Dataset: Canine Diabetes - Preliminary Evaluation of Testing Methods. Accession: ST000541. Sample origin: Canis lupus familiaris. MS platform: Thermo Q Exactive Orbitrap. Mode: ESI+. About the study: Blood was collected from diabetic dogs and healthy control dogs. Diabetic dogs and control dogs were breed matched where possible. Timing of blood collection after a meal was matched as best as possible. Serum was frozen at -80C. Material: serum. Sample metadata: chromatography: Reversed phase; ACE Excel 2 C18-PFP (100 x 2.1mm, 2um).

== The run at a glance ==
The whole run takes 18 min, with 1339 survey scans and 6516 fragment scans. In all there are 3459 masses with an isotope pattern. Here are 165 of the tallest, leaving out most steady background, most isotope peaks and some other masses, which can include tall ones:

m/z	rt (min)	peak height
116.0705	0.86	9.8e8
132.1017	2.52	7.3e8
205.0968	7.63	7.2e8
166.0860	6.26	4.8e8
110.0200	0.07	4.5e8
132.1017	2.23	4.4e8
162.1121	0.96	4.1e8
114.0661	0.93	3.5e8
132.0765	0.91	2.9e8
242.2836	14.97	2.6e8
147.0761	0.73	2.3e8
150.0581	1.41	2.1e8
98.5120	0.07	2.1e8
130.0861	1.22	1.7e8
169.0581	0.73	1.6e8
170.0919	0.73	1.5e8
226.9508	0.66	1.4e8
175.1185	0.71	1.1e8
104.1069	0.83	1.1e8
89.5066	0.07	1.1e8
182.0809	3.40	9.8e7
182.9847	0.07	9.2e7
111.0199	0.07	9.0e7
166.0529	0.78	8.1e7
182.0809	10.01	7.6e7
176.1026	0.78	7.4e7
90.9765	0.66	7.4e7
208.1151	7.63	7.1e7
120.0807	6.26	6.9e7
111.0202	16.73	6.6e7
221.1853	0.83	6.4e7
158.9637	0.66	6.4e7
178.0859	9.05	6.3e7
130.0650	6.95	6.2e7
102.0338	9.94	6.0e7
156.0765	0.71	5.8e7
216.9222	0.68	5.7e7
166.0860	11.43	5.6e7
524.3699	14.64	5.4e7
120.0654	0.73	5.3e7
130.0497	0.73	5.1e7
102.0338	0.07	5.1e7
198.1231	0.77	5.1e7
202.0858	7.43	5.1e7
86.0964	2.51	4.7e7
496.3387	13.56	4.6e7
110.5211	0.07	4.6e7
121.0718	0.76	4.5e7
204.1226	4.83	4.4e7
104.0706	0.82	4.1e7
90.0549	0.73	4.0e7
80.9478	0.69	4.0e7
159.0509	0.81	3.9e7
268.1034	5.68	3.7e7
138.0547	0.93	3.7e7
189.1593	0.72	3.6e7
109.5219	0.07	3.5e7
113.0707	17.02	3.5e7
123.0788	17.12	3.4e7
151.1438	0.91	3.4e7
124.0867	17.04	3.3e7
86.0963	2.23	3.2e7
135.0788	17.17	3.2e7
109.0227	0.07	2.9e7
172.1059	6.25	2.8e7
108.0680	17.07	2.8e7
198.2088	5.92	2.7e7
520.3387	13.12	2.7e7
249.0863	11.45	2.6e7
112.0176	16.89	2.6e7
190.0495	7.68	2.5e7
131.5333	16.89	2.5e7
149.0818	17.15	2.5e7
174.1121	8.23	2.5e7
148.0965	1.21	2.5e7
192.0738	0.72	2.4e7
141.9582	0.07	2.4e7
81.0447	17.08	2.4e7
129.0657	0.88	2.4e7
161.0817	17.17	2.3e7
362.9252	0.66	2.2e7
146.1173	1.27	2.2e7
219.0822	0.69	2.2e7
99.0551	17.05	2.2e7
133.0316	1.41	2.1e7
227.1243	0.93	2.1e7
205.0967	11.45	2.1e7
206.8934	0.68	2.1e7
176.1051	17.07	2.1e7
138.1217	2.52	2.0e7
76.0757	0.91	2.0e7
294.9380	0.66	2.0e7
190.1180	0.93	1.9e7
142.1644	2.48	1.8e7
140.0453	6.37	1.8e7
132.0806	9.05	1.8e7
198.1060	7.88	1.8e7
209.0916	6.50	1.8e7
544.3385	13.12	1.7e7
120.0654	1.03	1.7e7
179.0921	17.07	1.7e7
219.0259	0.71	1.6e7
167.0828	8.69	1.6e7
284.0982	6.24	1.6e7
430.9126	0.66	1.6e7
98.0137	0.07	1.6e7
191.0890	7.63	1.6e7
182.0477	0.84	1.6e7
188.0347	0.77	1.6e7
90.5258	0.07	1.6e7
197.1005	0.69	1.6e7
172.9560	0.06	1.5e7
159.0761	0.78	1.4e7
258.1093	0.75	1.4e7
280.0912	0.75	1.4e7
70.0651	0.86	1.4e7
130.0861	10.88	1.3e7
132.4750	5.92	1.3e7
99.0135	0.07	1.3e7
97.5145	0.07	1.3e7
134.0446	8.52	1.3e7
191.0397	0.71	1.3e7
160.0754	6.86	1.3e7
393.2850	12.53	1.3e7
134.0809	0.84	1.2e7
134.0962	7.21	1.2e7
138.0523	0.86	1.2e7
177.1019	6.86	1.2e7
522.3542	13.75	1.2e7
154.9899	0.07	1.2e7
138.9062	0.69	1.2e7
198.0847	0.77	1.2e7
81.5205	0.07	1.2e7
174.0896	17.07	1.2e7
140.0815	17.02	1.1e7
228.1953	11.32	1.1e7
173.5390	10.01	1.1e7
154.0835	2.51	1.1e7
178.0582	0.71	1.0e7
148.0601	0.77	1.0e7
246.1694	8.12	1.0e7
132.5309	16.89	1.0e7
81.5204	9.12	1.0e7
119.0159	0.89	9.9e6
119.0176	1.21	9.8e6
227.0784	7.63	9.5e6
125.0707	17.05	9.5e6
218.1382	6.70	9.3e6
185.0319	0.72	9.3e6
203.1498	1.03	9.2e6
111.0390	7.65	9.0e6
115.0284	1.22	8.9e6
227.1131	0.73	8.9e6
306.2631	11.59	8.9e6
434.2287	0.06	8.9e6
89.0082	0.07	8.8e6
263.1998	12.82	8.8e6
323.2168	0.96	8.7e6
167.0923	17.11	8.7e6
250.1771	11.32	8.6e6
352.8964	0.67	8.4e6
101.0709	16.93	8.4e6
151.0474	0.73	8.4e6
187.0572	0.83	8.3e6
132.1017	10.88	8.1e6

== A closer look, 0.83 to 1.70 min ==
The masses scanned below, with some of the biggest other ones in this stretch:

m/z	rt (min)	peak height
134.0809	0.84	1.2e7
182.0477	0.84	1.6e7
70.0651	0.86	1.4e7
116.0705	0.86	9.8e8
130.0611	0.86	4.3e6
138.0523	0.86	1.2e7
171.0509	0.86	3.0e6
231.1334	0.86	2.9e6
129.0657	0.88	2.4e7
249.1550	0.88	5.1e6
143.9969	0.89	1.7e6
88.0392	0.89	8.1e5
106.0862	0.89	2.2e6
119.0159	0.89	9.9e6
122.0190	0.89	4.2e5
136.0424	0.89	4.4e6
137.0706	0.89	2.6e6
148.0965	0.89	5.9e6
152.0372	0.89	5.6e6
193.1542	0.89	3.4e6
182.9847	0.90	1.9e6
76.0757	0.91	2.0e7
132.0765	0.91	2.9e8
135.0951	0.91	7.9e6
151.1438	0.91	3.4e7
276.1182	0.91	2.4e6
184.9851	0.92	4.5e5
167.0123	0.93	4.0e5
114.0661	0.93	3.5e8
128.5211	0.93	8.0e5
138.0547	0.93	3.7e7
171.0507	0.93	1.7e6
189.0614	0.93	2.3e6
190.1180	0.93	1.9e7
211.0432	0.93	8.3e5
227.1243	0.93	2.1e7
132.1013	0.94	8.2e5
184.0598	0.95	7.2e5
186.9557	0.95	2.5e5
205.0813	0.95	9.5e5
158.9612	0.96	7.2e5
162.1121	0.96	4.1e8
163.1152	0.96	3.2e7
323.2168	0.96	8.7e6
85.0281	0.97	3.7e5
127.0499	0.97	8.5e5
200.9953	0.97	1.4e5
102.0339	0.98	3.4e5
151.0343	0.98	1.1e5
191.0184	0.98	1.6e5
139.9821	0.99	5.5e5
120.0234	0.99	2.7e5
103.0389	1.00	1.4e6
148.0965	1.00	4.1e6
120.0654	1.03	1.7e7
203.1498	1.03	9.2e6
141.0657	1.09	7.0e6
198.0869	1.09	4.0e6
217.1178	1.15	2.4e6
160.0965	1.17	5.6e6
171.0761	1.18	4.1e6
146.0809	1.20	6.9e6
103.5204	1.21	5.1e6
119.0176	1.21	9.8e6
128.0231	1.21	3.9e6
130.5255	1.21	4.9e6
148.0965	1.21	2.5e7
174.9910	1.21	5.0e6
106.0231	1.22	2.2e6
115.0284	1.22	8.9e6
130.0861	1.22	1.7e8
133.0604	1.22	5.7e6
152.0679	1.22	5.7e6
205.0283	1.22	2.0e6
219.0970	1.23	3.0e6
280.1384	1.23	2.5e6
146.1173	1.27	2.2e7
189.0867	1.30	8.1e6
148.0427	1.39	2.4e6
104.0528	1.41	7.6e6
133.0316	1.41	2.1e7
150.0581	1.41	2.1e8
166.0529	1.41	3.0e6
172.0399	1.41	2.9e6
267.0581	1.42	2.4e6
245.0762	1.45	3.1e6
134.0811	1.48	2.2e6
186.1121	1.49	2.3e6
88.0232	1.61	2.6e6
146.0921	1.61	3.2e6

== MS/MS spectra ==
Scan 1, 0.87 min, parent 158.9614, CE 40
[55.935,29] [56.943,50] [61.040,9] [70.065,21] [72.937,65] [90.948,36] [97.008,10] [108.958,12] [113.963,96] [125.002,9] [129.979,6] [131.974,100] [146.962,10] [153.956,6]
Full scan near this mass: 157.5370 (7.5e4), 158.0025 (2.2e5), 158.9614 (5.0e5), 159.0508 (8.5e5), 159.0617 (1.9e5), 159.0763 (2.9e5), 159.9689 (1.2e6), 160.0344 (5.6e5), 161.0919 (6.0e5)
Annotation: Reads as salt cluster ion. The spectrum may be mixed.

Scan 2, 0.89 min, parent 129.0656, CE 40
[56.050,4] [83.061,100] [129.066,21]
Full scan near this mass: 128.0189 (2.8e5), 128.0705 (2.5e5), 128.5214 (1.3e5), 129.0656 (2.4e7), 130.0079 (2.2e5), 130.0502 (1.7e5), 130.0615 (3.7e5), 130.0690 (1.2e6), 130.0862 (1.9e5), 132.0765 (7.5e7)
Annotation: C5H9N2O2+; most likely C5H8N2O2 as [M+H]+. No structure assigned. Likely class: Carboxylic acids and derivatives.
Peaks: 56.050: C3H6N+ loss of C2H3NO2; 83.061: C4H7N2+ loss of CH2O2; 129.066: C5H9N2O2+ (precursor)

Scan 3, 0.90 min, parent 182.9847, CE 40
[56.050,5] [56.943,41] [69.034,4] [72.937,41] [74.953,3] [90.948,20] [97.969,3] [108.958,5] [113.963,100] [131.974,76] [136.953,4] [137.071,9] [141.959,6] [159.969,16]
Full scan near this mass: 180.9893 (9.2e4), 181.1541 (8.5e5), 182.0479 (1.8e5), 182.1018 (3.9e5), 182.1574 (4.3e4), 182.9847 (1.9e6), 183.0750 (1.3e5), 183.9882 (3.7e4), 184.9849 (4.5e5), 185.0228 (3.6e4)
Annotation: Reads as inorganic or metal-containing ion.

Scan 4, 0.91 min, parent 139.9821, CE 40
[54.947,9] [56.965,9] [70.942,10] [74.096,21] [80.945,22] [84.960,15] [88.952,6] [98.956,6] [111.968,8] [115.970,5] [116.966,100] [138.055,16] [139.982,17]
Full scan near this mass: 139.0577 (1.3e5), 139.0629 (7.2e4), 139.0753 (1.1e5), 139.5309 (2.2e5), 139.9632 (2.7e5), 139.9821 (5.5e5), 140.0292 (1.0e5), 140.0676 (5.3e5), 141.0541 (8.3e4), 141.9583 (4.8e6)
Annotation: Reads as inorganic or metal-containing ion. The spectrum may be mixed.

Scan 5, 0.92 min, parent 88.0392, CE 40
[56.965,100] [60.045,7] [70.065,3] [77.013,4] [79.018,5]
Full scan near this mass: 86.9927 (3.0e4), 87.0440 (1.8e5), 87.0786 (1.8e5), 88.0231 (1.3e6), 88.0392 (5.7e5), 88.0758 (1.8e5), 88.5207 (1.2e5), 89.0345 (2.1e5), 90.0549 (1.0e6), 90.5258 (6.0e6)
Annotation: Tentative composition C3H6NO2+. Much of the strong signal is not assigned to this ion. The spectrum may be mixed.

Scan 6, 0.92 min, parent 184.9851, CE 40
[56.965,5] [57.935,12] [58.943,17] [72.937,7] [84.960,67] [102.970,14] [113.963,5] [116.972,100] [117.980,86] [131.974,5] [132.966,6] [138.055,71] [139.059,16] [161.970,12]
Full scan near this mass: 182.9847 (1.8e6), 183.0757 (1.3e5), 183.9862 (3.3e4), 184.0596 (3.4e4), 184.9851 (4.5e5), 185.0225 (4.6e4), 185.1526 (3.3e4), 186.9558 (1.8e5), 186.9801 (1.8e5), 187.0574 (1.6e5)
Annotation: Reads as inorganic or metal-containing ion.

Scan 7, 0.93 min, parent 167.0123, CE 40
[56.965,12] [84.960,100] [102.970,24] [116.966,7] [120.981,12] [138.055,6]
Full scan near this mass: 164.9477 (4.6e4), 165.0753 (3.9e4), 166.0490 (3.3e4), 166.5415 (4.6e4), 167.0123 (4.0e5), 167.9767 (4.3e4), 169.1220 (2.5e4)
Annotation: Likely calcium adduct ion: CaC5H7N2O2+.

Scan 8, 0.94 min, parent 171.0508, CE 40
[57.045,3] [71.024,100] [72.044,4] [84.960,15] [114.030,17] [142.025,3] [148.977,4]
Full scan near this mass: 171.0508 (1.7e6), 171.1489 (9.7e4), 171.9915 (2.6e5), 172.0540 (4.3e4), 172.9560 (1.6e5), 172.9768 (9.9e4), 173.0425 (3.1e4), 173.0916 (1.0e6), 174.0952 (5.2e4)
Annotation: C5H7N4O3+; most likely C5H6N4O3 as [M+H]+. No structure assigned.
Peaks: 71.024: C2H3N2O+; 114.030: C3H4N3O2+ loss of C2H3NO

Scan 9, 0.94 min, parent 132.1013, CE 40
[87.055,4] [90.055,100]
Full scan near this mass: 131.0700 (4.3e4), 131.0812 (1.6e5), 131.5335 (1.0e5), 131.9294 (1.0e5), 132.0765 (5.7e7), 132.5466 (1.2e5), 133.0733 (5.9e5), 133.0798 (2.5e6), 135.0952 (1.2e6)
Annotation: Composition C6H14NO2+; not identified further. This scan alone may not settle the call. The spectrum may be mixed.
Peaks: 90.055: C3H8NO2+ loss of C3H6

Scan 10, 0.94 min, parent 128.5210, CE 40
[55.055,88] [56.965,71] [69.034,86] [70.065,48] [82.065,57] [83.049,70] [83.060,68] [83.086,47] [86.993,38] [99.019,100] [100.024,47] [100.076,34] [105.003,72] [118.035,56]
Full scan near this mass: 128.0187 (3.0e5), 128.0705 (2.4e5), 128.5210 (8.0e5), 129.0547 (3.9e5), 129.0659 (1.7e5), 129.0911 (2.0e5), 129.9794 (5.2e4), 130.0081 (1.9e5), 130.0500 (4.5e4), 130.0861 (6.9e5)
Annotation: Formula: undetermined. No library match. The spectrum may be mixed.

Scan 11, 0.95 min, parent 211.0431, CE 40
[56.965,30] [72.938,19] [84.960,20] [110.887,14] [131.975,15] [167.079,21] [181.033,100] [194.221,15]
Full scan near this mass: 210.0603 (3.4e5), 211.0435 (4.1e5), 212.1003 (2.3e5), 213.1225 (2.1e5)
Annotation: Reads as inorganic or metal-containing ion.

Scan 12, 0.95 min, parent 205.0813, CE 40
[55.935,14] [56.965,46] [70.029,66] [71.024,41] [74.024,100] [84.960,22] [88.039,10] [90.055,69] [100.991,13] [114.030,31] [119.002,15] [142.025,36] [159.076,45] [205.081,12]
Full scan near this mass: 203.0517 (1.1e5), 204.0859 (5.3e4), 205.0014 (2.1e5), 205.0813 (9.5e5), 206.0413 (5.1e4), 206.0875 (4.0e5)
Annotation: Losses from the precursor: CH2O2 to 159.076. Formula: undetermined. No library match.

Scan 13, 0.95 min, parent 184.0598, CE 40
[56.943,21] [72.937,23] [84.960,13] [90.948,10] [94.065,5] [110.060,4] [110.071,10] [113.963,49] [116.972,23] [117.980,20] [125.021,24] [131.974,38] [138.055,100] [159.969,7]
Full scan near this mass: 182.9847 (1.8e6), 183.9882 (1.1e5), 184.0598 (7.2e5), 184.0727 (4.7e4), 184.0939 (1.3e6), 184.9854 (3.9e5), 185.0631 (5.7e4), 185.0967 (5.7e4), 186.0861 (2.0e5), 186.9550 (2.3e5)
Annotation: Tentative composition C8H10NO4+. Much of the strong signal is not assigned to this ion. The spectrum may be mixed.

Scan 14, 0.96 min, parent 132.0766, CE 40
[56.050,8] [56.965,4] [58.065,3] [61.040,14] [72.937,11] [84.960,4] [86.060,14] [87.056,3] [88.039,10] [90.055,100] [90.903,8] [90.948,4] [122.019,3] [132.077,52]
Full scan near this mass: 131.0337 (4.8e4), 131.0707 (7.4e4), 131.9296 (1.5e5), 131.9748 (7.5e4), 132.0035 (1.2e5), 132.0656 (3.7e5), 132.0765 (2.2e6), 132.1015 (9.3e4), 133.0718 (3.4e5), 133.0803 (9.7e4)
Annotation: C4H10N3O2+; most likely C4H9N3O2 as [M+H]+. No structure assigned. This scan alone may not settle the call.
Peaks: 56.050: C3H6N+ loss of CH4N2O2; 88.039: C3H6NO2+ loss of CH4N2; 90.055: C3H8NO2+ loss of CH2N2; 132.077: C4H10N3O2+ (precursor)

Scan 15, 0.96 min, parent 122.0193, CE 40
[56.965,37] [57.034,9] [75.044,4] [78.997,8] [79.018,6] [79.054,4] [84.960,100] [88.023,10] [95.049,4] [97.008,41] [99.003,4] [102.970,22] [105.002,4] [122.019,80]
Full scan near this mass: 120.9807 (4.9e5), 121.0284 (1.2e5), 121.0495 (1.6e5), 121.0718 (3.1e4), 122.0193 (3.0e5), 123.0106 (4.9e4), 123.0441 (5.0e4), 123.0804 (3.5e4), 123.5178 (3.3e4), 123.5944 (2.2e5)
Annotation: Formula: undetermined. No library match.

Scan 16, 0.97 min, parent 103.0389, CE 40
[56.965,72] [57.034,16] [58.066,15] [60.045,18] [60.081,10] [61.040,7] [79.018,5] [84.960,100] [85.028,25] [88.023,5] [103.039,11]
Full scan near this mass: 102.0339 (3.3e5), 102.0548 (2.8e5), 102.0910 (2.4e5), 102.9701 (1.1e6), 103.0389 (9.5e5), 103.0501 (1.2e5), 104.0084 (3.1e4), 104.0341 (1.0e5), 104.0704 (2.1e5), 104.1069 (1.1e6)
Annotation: Composition C4H7O3+; not identified further. This ion alone may not settle the call. Much of the strong signal is not assigned to this ion. The spectrum may be mixed.

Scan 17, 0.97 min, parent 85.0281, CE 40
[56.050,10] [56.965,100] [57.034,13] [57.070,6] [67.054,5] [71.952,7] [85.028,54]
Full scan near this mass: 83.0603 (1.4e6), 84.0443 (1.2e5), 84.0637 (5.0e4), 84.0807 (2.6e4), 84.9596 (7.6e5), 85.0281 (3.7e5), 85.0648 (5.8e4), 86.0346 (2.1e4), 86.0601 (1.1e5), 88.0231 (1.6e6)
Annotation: Composition C4H5O2+; not identified further. This scan alone may not settle the call. The spectrum may be mixed.

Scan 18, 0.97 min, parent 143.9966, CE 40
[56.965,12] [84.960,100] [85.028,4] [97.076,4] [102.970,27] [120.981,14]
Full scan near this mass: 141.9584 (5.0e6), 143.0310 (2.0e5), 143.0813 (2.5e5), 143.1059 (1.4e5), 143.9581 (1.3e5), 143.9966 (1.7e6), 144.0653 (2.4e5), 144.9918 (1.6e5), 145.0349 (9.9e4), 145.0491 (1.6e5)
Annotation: Reads as inorganic or metal-containing ion.

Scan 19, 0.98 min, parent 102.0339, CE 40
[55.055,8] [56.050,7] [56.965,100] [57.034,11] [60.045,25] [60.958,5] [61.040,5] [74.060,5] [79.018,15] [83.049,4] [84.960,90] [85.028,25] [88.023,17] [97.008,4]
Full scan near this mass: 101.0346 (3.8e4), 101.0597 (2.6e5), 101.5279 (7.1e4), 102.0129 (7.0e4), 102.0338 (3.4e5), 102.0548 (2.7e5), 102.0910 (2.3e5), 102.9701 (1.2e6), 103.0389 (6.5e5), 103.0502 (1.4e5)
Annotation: Formula: undetermined. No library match. The spectrum may be mixed.

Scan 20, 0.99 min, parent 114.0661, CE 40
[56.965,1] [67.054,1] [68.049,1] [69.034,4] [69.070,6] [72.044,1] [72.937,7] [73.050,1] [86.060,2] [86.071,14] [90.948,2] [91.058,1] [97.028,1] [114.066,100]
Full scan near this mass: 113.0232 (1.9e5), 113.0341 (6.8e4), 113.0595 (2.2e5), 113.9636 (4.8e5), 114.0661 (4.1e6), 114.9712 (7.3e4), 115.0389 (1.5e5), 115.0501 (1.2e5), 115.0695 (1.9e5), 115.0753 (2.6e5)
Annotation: C4H8N3O+; most likely C4H7N3O as [M+H]+. No structure assigned.

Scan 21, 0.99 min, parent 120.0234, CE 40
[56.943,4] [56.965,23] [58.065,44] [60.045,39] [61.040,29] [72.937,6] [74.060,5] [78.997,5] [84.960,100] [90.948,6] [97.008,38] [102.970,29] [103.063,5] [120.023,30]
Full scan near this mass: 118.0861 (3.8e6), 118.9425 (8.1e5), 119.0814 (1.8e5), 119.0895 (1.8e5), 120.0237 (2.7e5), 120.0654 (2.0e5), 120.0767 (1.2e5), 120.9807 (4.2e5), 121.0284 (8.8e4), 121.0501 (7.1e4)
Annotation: Reads as inorganic or metal-containing ion. The spectrum may be mixed.

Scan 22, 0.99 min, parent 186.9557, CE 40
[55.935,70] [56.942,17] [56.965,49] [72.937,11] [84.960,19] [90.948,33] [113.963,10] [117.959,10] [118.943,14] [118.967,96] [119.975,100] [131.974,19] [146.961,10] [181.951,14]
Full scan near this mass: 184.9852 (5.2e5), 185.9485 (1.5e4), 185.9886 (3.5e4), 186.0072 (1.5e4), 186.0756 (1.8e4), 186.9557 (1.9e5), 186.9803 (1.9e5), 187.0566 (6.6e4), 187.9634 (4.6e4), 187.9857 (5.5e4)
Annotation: Reads as inorganic or metal-containing ion. The spectrum may be mixed.

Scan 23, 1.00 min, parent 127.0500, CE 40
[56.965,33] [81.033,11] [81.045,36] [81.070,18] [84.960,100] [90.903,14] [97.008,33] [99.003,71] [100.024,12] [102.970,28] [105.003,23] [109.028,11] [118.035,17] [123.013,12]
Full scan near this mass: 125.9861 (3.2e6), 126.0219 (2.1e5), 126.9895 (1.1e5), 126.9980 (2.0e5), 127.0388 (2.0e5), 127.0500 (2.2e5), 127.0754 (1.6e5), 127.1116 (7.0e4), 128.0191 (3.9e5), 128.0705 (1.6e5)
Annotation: Composition C5H7N2O2+; not identified further. Much of the strong signal is not assigned to this ion. The spectrum may be mixed.

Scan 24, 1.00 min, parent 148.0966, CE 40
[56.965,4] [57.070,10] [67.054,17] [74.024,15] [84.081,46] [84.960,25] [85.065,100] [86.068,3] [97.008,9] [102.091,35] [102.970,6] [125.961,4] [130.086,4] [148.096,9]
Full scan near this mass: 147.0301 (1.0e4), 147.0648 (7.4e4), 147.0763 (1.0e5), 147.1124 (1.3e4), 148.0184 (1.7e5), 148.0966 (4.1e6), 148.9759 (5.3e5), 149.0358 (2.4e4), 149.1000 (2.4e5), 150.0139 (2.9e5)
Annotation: Composition C6H14NO3+; not identified further. Likely class: Carboxylic acids and derivatives.
Peaks: 57.070: C4H9+ loss of C2H5NO3; 67.054: C5H7+; 74.024: C2H4NO2+ loss of C4H10O; 84.081: C5H10N+ loss of CH2O2 + H2O; 85.065: C5H9O+ loss of CH5NO2; 102.091: C5H12NO+ loss of CH2O2; 148.096: C6H14NO3+ (precursor)

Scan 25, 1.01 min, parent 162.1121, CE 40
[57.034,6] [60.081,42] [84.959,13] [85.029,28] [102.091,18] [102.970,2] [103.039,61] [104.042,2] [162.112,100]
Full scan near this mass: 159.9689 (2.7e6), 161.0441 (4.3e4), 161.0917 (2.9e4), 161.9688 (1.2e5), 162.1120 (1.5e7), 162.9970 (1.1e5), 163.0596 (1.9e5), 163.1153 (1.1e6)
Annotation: Composition C7H16NO3+; not identified further. Likely class: Organonitrogen compounds.
Peaks: 57.034: C3H5O+; 60.081: C3H10N+; 85.029: C4H5O2+; 102.091: C5H12NO+ loss of C2H4O2; 103.039: C4H7O3+ loss of C3H9N; 162.112: C7H16NO3+ (precursor)

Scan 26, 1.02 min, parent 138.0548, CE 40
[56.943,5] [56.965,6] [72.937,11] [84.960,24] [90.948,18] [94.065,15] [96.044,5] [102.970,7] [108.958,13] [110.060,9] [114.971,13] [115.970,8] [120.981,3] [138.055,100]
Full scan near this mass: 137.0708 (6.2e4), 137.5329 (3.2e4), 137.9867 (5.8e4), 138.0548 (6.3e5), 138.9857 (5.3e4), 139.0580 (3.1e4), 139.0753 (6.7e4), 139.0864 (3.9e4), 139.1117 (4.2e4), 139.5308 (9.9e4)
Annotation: Composition C7H8NO2+; not identified further.

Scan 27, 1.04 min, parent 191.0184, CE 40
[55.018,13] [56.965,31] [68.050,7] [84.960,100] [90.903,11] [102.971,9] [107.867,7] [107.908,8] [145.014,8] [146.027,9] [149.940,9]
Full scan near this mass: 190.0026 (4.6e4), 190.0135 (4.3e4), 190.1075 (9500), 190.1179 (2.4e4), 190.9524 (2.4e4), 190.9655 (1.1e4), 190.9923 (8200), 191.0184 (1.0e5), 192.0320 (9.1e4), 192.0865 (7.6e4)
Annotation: Reads as inorganic or metal-containing ion.

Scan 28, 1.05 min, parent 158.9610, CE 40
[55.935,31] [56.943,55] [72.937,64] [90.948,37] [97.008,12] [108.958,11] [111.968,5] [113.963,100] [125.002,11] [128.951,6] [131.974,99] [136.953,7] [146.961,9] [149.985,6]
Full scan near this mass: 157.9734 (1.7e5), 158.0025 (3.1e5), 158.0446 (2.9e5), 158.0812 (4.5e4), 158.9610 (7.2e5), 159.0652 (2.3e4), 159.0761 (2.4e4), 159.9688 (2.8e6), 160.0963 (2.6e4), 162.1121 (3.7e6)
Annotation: Reads as inorganic or metal-containing ion.

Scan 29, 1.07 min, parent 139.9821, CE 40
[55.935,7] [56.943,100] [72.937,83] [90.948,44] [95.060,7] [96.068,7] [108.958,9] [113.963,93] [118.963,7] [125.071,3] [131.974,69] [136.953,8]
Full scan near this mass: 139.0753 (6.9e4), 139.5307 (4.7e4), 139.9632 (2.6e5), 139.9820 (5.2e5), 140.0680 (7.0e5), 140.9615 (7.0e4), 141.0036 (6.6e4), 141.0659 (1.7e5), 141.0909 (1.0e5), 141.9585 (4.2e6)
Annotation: Reads as inorganic or metal-containing ion. The spectrum may be mixed.

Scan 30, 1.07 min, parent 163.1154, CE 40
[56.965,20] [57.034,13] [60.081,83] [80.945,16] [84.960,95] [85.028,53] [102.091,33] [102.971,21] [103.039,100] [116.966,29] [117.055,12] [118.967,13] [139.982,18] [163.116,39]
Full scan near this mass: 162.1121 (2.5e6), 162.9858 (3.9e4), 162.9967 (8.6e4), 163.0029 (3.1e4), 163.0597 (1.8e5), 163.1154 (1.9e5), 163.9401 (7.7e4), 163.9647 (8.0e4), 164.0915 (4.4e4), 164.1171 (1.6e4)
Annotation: Composition C7H16NO3+; not identified further. Likely class: Organonitrogen compounds. The selected precursor is its M+1 isotope peak. The spectrum may be mixed.

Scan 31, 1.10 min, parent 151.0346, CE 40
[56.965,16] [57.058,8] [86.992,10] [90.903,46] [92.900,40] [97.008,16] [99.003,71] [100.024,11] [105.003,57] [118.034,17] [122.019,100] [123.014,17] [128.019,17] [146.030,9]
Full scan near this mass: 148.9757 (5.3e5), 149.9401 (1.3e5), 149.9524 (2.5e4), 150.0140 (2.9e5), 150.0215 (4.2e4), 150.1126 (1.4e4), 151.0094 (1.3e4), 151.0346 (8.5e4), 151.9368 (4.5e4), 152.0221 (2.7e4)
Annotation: Likely magnesium adduct ion: MgC5H7N2O2+.

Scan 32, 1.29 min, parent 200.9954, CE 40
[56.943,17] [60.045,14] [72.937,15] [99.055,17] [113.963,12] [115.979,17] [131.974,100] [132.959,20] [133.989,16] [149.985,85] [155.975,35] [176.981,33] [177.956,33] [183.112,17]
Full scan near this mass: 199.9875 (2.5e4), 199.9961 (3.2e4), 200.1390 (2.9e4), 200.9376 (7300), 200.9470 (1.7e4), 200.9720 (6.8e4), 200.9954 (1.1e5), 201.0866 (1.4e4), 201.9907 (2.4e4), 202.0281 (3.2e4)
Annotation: Reads as inorganic or metal-containing ion.

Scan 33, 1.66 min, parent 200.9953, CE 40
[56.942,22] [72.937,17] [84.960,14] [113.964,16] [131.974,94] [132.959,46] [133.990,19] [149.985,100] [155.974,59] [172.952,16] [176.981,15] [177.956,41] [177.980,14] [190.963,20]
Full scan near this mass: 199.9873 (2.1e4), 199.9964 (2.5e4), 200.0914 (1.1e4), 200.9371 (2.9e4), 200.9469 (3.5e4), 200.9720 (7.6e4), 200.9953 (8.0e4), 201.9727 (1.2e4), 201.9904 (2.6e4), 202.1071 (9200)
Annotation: Reads as inorganic or metal-containing ion. The spectrum may be mixed.

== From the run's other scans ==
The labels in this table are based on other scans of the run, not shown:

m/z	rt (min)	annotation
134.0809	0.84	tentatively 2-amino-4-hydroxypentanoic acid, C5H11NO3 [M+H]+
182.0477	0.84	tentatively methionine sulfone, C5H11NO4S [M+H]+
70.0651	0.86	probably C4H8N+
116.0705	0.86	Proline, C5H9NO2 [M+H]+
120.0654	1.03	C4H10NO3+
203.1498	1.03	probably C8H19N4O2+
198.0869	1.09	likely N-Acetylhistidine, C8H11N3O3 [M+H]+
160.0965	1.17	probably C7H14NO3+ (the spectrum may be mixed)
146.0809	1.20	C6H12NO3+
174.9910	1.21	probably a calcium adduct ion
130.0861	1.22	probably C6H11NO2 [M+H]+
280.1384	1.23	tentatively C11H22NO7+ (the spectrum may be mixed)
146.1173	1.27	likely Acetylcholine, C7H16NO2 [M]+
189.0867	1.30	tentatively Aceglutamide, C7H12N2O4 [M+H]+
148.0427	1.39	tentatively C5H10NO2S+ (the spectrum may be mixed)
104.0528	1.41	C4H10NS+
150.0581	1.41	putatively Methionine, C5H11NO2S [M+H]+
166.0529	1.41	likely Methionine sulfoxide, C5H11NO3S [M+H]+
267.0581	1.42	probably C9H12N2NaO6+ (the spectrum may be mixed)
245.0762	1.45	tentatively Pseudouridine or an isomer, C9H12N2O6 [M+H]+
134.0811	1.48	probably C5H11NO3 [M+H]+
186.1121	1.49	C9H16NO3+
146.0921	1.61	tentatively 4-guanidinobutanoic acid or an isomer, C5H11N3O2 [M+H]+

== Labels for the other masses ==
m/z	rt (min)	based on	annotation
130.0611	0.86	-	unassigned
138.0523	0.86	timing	probably [M+Na]+ of the molecule that gives 116.0705 (Proline)
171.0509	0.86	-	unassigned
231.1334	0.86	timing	probably [2M+H]+ of the molecule that gives 116.0705 (Proline)
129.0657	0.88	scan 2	probably C5H8N2O2 [M+H]+
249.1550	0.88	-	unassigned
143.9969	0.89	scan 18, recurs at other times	probably an inorganic or metal-containing ion (perhaps background, or a peak's tail)
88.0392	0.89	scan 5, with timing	C3H6NO2+, probably an in-source fragment of the molecule that gives 132.0765 (C4H9N3O2)
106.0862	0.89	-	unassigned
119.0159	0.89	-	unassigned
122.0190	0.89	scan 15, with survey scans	probably an isotope peak of 119.0159
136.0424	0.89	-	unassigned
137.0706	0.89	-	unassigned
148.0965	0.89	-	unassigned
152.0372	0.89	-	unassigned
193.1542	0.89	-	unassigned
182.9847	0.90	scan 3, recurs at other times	probably an inorganic or metal-containing ion (perhaps background, or a peak's tail)
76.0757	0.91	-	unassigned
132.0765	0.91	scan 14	probably C4H9N3O2 [M+H]+
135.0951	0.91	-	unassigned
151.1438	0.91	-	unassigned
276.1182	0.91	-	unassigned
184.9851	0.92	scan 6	probably an inorganic or metal-containing ion
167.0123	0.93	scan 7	probably a calcium adduct ion
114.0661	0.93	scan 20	probably C4H7N3O [M+H]+
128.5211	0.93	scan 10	unassigned
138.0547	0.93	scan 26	probably C7H8NO2+
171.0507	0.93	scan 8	probably C5H6N4O3 [M+H]+
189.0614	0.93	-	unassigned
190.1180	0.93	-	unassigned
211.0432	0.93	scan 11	probably an inorganic or metal-containing ion
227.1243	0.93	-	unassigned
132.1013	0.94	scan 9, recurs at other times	probably C6H14NO2+ (the spectrum may be mixed) (perhaps background, or a peak's tail)
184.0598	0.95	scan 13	tentatively C8H10NO4+ (the spectrum may be mixed)
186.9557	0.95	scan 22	probably an inorganic or metal-containing ion
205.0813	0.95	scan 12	unassigned
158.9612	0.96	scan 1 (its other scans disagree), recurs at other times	probably a salt cluster ion (perhaps background, or a peak's tail)
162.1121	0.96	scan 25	C7H16NO3+
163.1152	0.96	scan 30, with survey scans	probably an isotope peak of 162.1121
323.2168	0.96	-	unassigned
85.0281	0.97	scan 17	probably C4H5O2+ (the spectrum may be mixed)
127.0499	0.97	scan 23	probably C5H7N2O2+ (the spectrum may be mixed)
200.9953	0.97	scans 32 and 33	probably an inorganic or metal-containing ion
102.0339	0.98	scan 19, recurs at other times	unassigned (perhaps background, or a peak's tail)
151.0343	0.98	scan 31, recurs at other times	probably a magnesium adduct ion (perhaps background, or a peak's tail)
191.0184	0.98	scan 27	probably an inorganic or metal-containing ion
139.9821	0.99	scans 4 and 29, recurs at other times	probably an inorganic or metal-containing ion (perhaps background, or a peak's tail)
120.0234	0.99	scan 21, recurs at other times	probably an inorganic or metal-containing ion (perhaps background, or a peak's tail)
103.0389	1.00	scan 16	probably C4H7O3+ (the spectrum may be mixed)
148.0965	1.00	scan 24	C6H14NO3+
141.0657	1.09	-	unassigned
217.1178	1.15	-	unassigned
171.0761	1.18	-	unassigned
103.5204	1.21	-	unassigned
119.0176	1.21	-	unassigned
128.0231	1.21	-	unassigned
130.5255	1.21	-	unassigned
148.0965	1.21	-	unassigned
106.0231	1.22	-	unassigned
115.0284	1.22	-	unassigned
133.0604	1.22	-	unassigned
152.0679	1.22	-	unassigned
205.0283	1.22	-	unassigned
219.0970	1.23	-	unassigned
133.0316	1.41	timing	probably [M+H-NH3]+ of the molecule that gives 150.0581 (putatively Methionine)
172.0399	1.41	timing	probably [M+Na]+ of the molecule that gives 150.0581 (putatively Methionine)
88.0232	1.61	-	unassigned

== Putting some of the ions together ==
- At 0.86 min, 3 masses probably come from one molecule, Proline (C5H9NO2): 116.0705 [M+H]+, 138.0523 [M+Na]+ and 231.1334 [2M+H]+.
- At 0.91 min, 2 masses probably come from one molecule, C4H9N3O2: 132.0765 [M+H]+ and 88.0392 fragment.
- At 1.41 min, 3 masses probably come from one molecule, putatively Methionine (C5H11NO2S): 150.0581 [M+H]+, 172.0399 [M+Na]+ and 133.0316 [M+H-NH3]+.